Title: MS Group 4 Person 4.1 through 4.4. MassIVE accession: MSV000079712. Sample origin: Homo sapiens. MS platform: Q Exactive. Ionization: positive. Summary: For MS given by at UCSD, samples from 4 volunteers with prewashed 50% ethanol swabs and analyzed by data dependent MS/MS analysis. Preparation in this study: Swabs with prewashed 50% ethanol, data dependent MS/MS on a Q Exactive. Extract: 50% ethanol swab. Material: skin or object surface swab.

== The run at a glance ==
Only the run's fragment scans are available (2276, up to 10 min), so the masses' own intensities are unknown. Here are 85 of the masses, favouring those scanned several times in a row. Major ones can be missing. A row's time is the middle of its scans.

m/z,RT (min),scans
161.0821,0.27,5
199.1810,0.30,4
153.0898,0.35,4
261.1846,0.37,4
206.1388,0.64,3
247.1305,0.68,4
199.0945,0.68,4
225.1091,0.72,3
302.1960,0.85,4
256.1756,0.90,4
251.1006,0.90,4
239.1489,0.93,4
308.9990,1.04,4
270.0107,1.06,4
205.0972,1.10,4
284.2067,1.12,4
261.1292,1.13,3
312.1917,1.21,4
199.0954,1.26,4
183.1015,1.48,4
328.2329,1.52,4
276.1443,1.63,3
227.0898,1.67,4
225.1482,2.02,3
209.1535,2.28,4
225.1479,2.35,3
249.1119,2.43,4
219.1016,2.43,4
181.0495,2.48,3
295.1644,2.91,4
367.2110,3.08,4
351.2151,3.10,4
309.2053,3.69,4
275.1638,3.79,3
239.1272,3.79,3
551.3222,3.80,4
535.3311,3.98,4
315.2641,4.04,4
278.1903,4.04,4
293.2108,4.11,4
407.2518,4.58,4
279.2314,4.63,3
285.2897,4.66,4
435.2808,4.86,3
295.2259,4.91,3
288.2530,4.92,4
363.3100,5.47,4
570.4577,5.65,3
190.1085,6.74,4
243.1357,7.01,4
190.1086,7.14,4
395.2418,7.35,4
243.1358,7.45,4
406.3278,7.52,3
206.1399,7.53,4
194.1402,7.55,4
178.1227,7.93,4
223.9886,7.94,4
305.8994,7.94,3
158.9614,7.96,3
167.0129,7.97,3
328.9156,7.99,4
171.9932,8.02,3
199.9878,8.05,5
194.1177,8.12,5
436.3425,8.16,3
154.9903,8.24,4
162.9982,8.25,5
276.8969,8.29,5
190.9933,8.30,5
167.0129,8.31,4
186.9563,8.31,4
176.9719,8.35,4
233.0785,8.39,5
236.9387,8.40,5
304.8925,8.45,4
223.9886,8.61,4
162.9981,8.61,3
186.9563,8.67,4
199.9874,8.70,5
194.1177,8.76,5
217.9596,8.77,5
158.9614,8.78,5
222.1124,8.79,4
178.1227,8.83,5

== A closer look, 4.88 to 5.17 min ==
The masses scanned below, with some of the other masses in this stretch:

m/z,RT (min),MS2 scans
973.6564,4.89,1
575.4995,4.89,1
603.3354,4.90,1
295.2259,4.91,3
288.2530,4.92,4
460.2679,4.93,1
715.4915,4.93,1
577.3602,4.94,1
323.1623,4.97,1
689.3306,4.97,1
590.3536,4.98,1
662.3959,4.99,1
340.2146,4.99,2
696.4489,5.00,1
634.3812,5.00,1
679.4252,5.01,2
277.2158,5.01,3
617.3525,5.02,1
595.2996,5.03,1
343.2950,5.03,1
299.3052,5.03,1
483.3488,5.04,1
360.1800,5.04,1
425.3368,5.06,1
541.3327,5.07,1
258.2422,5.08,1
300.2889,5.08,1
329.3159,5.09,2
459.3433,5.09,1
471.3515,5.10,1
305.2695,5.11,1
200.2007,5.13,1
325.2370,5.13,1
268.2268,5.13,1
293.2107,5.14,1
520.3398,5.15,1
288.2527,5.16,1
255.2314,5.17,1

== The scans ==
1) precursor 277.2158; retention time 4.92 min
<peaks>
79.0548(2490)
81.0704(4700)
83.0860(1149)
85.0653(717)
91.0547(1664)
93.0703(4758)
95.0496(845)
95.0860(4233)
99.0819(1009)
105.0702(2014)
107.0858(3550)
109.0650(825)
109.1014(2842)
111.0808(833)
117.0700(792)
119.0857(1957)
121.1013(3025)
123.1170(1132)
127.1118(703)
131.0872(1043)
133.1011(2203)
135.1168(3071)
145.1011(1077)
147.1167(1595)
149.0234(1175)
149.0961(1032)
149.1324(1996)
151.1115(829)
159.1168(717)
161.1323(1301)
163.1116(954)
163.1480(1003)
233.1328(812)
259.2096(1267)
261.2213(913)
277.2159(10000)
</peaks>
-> The ion is C18H29O2+.
Peak formulas, by exact mass: 79.0548 = C6H7+; 81.0704 = C6H9+; 83.0860 = C6H11+; 85.0653 = C5H9O+; 91.0547 = C7H7+; 93.0703 = C7H9+; 95.0496 = C6H7O+; 95.0860 = C7H11+; 105.0702 = C8H9+; 107.0858 = C8H11+; 109.0650 = C7H9O+; 109.1014 = C8H13+; 111.0808 = C7H11O+; 117.0700 = C9H9+; 119.0857 = C9H11+; 121.1013 = C9H13+; 123.1170 = C9H15+; 127.1118 = C8H15O+; 133.1011 = C10H13+; 135.1168 = C10H15+; 145.1011 = C11H13+; 147.1167 = C11H15+; 149.0961 = C10H13O+; 149.1324 = C11H17+; 151.1115 = C10H15O+; 159.1168 = C12H15+; 161.1323 = C12H17+; 163.1116 = C11H15O+; 163.1480 = C12H19+; 277.2159 = precursor

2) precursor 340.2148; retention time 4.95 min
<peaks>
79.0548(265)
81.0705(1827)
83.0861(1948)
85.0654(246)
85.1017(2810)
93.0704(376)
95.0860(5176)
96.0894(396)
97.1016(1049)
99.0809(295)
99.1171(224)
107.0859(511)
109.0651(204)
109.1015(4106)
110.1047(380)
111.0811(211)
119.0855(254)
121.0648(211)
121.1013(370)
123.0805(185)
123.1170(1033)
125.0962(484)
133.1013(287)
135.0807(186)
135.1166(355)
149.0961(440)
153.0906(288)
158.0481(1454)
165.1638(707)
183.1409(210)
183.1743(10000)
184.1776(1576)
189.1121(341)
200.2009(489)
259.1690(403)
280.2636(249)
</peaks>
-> Ion C15H34NO5S+, likely [M+NH4]+ of C15H30O5S; structure open. Another ion of the same compound would help confirm this.
Peak formulas, by exact mass: 81.0705 = C6H9+; 83.0861 = C6H11+; 85.1017 = C6H13+; 95.0860 = C7H11+; 97.1016 = C7H13+; 107.0859 = C8H11+; 109.1015 = C8H13+; 123.1170 = C9H15+; 125.0962 = C8H13O+; 149.0961 = C10H13O+; 165.1638 = C12H21+; 183.1743 = C12H23O+; 200.2009 = C12H26NO+

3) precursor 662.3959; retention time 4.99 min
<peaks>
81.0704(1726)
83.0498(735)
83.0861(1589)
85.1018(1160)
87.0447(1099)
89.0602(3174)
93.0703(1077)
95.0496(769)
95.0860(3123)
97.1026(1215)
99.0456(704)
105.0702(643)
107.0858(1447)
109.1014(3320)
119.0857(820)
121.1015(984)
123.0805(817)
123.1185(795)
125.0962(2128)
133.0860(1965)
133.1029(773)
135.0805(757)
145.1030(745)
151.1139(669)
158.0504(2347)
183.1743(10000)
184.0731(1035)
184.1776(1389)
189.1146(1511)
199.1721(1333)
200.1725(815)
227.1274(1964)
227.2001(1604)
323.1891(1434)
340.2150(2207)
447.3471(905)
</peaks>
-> Elutes with scan 2, and the two masses fit one molecule, C15H30O5S, as [M+NH4]+ there and [2M+NH4]+ here. Without that clue: Small ions: 135.0805 C9H11O+, 133.0860 C6H13O3+, 125.0962 C8H13O+, 123.0805 C8H11O+, 121.1015 C9H13+, 119.0857 C9H11+, 109.1014 C8H13+, 107.0858 C8H11+, 105.0702 C8H9+, 95.0860 C7H11+, 95.0496 C6H7O+, 93.0703 C7H9+, 89.0602 C4H9O2+, 87.0447 C4H7O2+, 85.1018 C6H13+, 83.0861 C6H11+, 83.0498 C5H7O+, 81.0704 C6H9+. Possible markers: 133.0860 (polyethylene glycol unit), 89.0602 (polyethylene glycol unit).

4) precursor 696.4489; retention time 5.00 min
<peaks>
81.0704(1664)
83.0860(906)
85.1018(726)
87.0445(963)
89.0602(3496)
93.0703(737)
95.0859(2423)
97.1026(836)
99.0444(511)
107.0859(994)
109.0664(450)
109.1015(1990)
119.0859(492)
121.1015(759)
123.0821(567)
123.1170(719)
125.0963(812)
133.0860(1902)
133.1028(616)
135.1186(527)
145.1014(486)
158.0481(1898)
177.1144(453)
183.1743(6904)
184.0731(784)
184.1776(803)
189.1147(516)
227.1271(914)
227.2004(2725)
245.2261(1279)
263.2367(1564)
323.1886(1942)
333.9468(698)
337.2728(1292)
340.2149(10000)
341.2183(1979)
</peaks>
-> Small ions: 133.0860 C6H13O3+, 125.0963 C8H13O+, 123.1170 C9H15+, 121.1015 C9H13+, 109.1015 C8H13+, 107.0859 C8H11+, 99.0444 C5H7O2+, 95.0859 C7H11+, 93.0703 C7H9+, 89.0602 C4H9O2+, 87.0445 C4H7O2+, 85.1018 C6H13+, 83.0860 C6H11+, 81.0704 C6H9+. Possible markers: 133.0860 (polyethylene glycol unit), 89.0602 (polyethylene glycol unit).

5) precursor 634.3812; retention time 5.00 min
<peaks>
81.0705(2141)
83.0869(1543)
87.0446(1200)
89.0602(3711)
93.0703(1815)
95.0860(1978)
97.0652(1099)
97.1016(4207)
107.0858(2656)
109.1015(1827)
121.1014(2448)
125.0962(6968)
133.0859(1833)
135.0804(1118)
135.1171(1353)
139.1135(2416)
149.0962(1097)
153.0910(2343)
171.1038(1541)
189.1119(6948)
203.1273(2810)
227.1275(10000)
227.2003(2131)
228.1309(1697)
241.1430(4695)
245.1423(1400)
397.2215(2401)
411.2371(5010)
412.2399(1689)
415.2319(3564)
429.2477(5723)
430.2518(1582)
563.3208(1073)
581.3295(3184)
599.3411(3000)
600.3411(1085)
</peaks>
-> Best ion formula, uncertain: C31H56NO12+.
Peak formulas, by exact mass: 81.0705 = C6H9+; 87.0446 = C4H7O2+; 89.0602 = C4H9O2+; 93.0703 = C7H9+; 95.0860 = C7H11+; 97.0652 = C6H9O+; 97.1016 = C7H13+; 107.0858 = C8H11+; 109.1015 = C8H13+; 121.1014 = C9H13+; 125.0962 = C8H13O+; 133.0859 = C6H13O3+; 135.0804 = C9H11O+; 135.1171 = C10H15+; 149.0962 = C10H13O+; 153.0910 = C9H13O2+; 171.1038 = C12H13N+•; 189.1119 = C9H17O4+; 203.1273 = C10H19O4+; 227.1275 = C12H19O4+; 227.2003 = C14H27O2+; 241.1430 = C13H21O4+; 245.1423 = C15H19NO2+•; 397.2215 = C21H33O7+; 411.2371 = C22H35O7+; 415.2319 = C21H35O8+; 429.2477 = C22H37O8+; 563.3208 = C31H47O9+; 599.3411 = C31H51O11+ (H2O + NH3 lost); 600.3411 = C30H50NO11+

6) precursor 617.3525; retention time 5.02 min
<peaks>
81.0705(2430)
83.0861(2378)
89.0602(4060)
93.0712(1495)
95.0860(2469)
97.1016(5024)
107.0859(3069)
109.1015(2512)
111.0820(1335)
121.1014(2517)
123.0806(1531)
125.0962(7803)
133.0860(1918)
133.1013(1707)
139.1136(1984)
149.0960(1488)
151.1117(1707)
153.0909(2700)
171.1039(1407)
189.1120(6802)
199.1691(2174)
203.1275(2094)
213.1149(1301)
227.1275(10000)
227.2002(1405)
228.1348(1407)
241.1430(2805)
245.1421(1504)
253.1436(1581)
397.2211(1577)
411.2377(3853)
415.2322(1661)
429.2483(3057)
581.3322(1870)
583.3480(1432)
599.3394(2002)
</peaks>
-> Best ion formula, uncertain: C31H53O12+.
Peak formulas, by exact mass: 81.0705 = C6H9+; 83.0861 = C6H11+; 89.0602 = C4H9O2+; 95.0860 = C7H11+; 97.1016 = C7H13+; 107.0859 = C8H11+; 109.1015 = C8H13+; 121.1014 = C9H13+; 123.0806 = C8H11O+; 125.0962 = C8H13O+; 133.0860 = C6H13O3+; 133.1013 = C10H13+; 149.0960 = C10H13O+; 151.1117 = C10H15O+; 153.0909 = C9H13O2+; 189.1120 = C9H17O4+; 199.1691 = C12H23O2+; 203.1275 = C10H19O4+; 227.1275 = C12H19O4+; 227.2002 = C14H27O2+; 241.1430 = C13H21O4+; 253.1436 = C14H21O4+; 397.2211 = C21H33O7+; 411.2377 = C22H35O7+; 415.2322 = C21H35O8+; 429.2483 = C22H37O8+; 581.3322 = C31H49O10+ (2 H2O lost)

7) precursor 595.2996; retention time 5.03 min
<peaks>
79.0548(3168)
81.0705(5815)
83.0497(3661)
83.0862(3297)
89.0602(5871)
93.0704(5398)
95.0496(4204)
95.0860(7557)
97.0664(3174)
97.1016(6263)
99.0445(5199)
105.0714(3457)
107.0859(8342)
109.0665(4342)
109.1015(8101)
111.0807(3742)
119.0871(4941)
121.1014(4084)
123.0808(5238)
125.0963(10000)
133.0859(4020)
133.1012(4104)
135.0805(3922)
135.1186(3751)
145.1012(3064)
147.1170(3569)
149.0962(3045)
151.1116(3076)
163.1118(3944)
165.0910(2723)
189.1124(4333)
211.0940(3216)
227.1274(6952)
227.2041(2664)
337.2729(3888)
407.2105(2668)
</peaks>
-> Small ions: 149.0962 C10H13O+, 147.1170 C11H15+, 145.1012 C11H13+, 135.0805 C9H11O+, 133.1012 C10H13+, 133.0859 C6H13O3+, 125.0963 C8H13O+, 123.0808 C8H11O+, 121.1014 C9H13+, 111.0807 C7H11O+, 109.1015 C8H13+, 107.0859 C8H11+, 99.0445 C5H7O2+, 97.1016 C7H13+, 95.0860 C7H11+, 95.0496 C6H7O+, 93.0704 C7H9+, 89.0602 C4H9O2+, 83.0862 C6H11+, 83.0497 C5H7O+, 81.0705 C6H9+, 79.0548 C6H7+. Possible markers: 133.0859 (polyethylene glycol unit), 89.0602 (polyethylene glycol unit).

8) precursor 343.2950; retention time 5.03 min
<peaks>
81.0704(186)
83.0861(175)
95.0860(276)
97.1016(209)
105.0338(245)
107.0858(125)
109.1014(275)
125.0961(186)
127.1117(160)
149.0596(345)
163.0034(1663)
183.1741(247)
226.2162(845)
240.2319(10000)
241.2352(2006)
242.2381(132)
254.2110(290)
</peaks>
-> The ion is C19H39N2O3+. Likely class: Carboxylic acids and derivatives.
Peak formulas, by exact mass: 226.2162 = C14H28NO+; 240.2319 = C15H30NO+

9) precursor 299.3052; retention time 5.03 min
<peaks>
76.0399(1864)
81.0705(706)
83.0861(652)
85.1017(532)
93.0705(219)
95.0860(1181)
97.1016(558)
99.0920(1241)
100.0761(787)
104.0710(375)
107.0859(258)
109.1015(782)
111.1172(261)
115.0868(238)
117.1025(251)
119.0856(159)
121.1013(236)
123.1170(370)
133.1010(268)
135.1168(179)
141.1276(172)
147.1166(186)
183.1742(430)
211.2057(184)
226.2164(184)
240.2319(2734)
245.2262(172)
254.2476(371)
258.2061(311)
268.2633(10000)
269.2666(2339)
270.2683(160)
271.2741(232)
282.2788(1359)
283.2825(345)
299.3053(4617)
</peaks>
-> Ion C18H39N2O+, likely [M+H]+ of C18H38N2O; structure open.
Peak formulas, by exact mass: 81.0705 = C6H9+; 83.0861 = C6H11+; 85.1017 = C6H13+; 95.0860 = C7H11+; 97.1016 = C7H13+; 99.0920 = C5H11N2+; 100.0761 = C5H10NO+; 109.1015 = C8H13+; 183.1742 = C12H23O+; 240.2319 = C15H30NO+ (C3H9N lost); 268.2633 = C17H34NO+ (CH5N lost); 282.2788 = C18H36NO+ (NH3 lost); 299.3053 = precursor

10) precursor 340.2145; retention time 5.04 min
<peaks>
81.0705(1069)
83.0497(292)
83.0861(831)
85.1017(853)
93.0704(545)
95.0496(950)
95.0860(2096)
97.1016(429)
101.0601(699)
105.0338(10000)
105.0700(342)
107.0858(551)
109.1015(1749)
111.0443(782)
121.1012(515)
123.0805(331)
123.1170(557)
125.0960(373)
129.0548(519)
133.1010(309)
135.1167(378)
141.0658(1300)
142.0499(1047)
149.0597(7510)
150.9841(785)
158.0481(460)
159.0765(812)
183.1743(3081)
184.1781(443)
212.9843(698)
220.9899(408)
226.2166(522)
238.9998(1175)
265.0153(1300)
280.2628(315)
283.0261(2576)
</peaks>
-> Best ion formula, uncertain: C15H34NO5S+. Another ion of the same compound would help confirm this.
Peak formulas, by exact mass: 81.0705 = C6H9+; 83.0861 = C6H11+; 85.1017 = C6H13+; 93.0704 = C7H9+; 95.0496 = C6H7O+; 95.0860 = C7H11+; 97.1016 = C7H13+; 101.0601 = C5H9O2+; 105.0338 = C7H5O+; 107.0858 = C8H11+; 109.1015 = C8H13+; 111.0443 = C6H7O2+; 121.1012 = C9H13+; 123.1170 = C9H15+; 129.0548 = C6H9O3+; 149.0597 = C9H9O2+; 183.1743 = C12H23O+; 226.2166 = C14H28NO+

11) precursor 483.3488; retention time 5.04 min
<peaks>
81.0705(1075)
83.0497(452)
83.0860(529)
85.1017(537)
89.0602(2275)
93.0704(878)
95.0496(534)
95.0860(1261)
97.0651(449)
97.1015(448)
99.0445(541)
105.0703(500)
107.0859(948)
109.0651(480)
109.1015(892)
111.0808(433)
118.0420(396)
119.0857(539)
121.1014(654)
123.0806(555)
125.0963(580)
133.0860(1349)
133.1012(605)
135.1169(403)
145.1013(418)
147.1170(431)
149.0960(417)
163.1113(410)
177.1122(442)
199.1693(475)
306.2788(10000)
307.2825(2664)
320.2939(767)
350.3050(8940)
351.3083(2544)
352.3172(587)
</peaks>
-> Small ions: 133.1012 C10H13+, 133.0860 C6H13O3+, 125.0963 C8H13O+, 123.0806 C8H11O+, 121.1014 C9H13+, 119.0857 C9H11+, 109.1015 C8H13+, 107.0859 C8H11+, 105.0703 C8H9+, 99.0445 C5H7O2+, 95.0860 C7H11+, 95.0496 C6H7O+, 93.0704 C7H9+, 89.0602 C4H9O2+, 85.1017 C6H13+, 83.0860 C6H11+, 81.0705 C6H9+. Possible markers: 89.0602 (polyethylene glycol unit).

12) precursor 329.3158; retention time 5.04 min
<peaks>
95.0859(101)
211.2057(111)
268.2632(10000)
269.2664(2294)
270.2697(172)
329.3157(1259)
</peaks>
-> Likely N,N-dimethyl-3-(tetradecanoylamino)propan-1-amine oxide, CCCCCCCCCCCCCC(=O)NCCC[N+](C)(C)[O-] or a close isomer (C19H40N2O2, [M+H]+).
Peak formulas, by exact mass: 268.2632 = C17H34NO+ (C2H7NO lost); 329.3157 = precursor

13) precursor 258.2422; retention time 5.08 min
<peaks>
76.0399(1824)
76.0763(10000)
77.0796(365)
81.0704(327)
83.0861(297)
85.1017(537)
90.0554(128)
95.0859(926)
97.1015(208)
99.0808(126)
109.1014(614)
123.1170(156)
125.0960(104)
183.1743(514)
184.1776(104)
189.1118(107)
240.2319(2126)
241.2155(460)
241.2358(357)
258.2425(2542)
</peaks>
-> [M+H]+, C15H31NO2, CCCCCCCCCCCC(=O)NCC(C)O, Lauric isopropanolamide [level 2] Chain, branch and double-bond positions are not determined.
Peak formulas, by exact mass: 76.0763 = C3H10NO+; 81.0704 = C6H9+; 83.0861 = C6H11+; 85.1017 = C6H13+; 95.0859 = C7H11+; 97.1015 = C7H13+; 109.1014 = C8H13+; 123.1170 = C9H15+; 183.1743 = C12H23O+ (C3H9NO lost); 240.2319 = C15H30NO+ (H2O lost); 241.2155 = C15H29O2+ (NH3 lost); 258.2425 = precursor

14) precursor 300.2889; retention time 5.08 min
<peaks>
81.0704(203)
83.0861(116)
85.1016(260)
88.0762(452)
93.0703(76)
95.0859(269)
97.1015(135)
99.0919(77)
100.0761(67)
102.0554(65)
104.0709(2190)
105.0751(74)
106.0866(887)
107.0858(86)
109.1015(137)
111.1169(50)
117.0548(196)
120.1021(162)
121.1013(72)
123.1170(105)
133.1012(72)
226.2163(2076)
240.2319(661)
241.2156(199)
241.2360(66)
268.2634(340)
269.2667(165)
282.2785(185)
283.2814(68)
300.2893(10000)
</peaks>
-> The ion is C18H38NO2+.
Peak formulas, by exact mass: 81.0704 = C6H9+; 83.0861 = C6H11+; 85.1016 = C6H13+; 88.0762 = C4H10NO+; 95.0859 = C7H11+; 97.1015 = C7H13+; 104.0709 = C4H10NO2+; 106.0866 = C4H12NO2+; 109.1015 = C8H13+; 120.1021 = C5H14NO2+; 123.1170 = C9H15+; 226.2163 = C14H28NO+ (C4H10O lost); 240.2319 = C15H30NO+ (C3H8O lost); 241.2156 = C15H29O2+ (C3H9N lost); 268.2634 = C17H34NO+ (CH4O lost); 282.2785 = C18H36NO+ (H2O lost); 300.2893 = precursor

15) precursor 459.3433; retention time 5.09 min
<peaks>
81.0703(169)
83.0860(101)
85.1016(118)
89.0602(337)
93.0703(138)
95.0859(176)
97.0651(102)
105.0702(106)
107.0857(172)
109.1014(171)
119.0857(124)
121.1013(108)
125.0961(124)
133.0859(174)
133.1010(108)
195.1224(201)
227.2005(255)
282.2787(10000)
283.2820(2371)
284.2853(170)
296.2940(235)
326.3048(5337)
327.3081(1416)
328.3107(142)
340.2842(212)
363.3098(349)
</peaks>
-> Best ion formula, uncertain: C27H48NaO4+. Another ion of the same compound would help confirm this.

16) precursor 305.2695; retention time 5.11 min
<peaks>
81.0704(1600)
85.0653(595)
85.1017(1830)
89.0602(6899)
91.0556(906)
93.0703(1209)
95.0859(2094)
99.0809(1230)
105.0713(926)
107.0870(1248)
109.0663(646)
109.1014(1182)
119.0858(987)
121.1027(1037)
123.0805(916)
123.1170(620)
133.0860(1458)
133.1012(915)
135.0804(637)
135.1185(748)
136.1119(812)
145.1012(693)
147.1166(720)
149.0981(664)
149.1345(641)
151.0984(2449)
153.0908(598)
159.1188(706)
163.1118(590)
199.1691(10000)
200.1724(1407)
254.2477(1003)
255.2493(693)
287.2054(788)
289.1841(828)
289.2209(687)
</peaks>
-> Small ions: 136.1119 C9H14N+, 133.0860 C6H13O3+, 99.0809 C6H11O+, 95.0859 C7H11+, 93.0703 C7H9+, 89.0602 C4H9O2+, 85.1017 C6H13+, 85.0653 C5H9O+, 81.0704 C6H9+. Possible markers: 89.0602 (polyethylene glycol unit). Candidate ion formulas, none certain: C17H37O4+, score 0.12.

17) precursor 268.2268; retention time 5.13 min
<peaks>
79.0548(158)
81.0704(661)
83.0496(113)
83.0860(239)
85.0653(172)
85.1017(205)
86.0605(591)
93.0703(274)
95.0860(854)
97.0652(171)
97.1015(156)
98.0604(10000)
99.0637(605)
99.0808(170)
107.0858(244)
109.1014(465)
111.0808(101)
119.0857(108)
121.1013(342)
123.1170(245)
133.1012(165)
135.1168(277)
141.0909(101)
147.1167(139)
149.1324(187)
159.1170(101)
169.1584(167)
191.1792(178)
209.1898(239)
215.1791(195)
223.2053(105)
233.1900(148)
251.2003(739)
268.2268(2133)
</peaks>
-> The ion is C16H30NO2+.
Peak formulas, by exact mass: 81.0704 = C6H9+; 86.0605 = C4H8NO+; 95.0860 = C7H11+; 98.0604 = C5H8NO+; 109.1014 = C8H13+; 251.2003 = C16H27O2+ (NH3 lost); 268.2268 = precursor

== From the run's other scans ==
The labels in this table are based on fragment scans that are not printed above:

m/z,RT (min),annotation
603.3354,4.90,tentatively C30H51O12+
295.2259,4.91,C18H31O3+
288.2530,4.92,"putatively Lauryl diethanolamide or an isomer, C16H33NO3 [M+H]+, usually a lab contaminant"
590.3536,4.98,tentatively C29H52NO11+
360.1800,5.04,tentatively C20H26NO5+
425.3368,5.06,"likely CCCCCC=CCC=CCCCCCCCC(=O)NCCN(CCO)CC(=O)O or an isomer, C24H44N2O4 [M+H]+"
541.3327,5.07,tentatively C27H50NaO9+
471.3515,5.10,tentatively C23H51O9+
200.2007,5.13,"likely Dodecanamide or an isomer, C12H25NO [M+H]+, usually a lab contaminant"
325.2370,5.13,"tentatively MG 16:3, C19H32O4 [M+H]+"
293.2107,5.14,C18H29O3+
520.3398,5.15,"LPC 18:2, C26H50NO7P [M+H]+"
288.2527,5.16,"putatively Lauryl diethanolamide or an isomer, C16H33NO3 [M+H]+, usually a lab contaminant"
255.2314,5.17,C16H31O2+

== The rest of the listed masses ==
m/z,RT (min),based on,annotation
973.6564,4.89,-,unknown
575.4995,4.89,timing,"probably [2M+H]+ of the molecule that gives 288.2530 (putatively Lauryl diethanolamide or an isomer), usually a lab contaminant"
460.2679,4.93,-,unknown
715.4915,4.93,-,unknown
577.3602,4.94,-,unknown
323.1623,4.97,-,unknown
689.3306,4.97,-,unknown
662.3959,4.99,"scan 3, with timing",probably [2M+NH4]+ of the molecule that gives 340.2146 (C15H30O5S)
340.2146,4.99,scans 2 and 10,probably C15H30O5S [M+NH4]+
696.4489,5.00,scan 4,unknown
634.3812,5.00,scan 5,tentatively C31H56NO12+
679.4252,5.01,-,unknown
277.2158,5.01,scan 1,C18H29O2+
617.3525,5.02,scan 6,tentatively C31H53O12+
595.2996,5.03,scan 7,unknown
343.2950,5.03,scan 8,C19H39N2O3+
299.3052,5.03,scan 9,probably C18H38N2O [M+H]+
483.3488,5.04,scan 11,unknown
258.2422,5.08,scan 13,"putatively Lauric isopropanolamide or an isomer, C15H31NO2 [M+H]+"
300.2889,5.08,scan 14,C18H38NO2+
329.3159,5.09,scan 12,"likely N,N-dimethyl-3-(tetradecanoylamino)propan-1-amine oxide or an isomer, C19H40N2O2 [M+H]+, usually a lab contaminant"
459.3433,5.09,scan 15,tentatively C27H48NaO4+
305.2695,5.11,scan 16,unknown
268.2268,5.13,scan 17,C16H30NO2+

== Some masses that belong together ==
- At 4.92 min, 2 masses probably come from one molecule, putatively Lauryl diethanolamide or an isomer (C16H33NO3), usually a lab contaminant: 288.2530 [M+H]+ and 575.4995 [2M+H]+.
- At 4.99 min, 2 masses probably come from one molecule, C15H30O5S: 340.2146 [M+NH4]+ and 662.3959 [2M+NH4]+.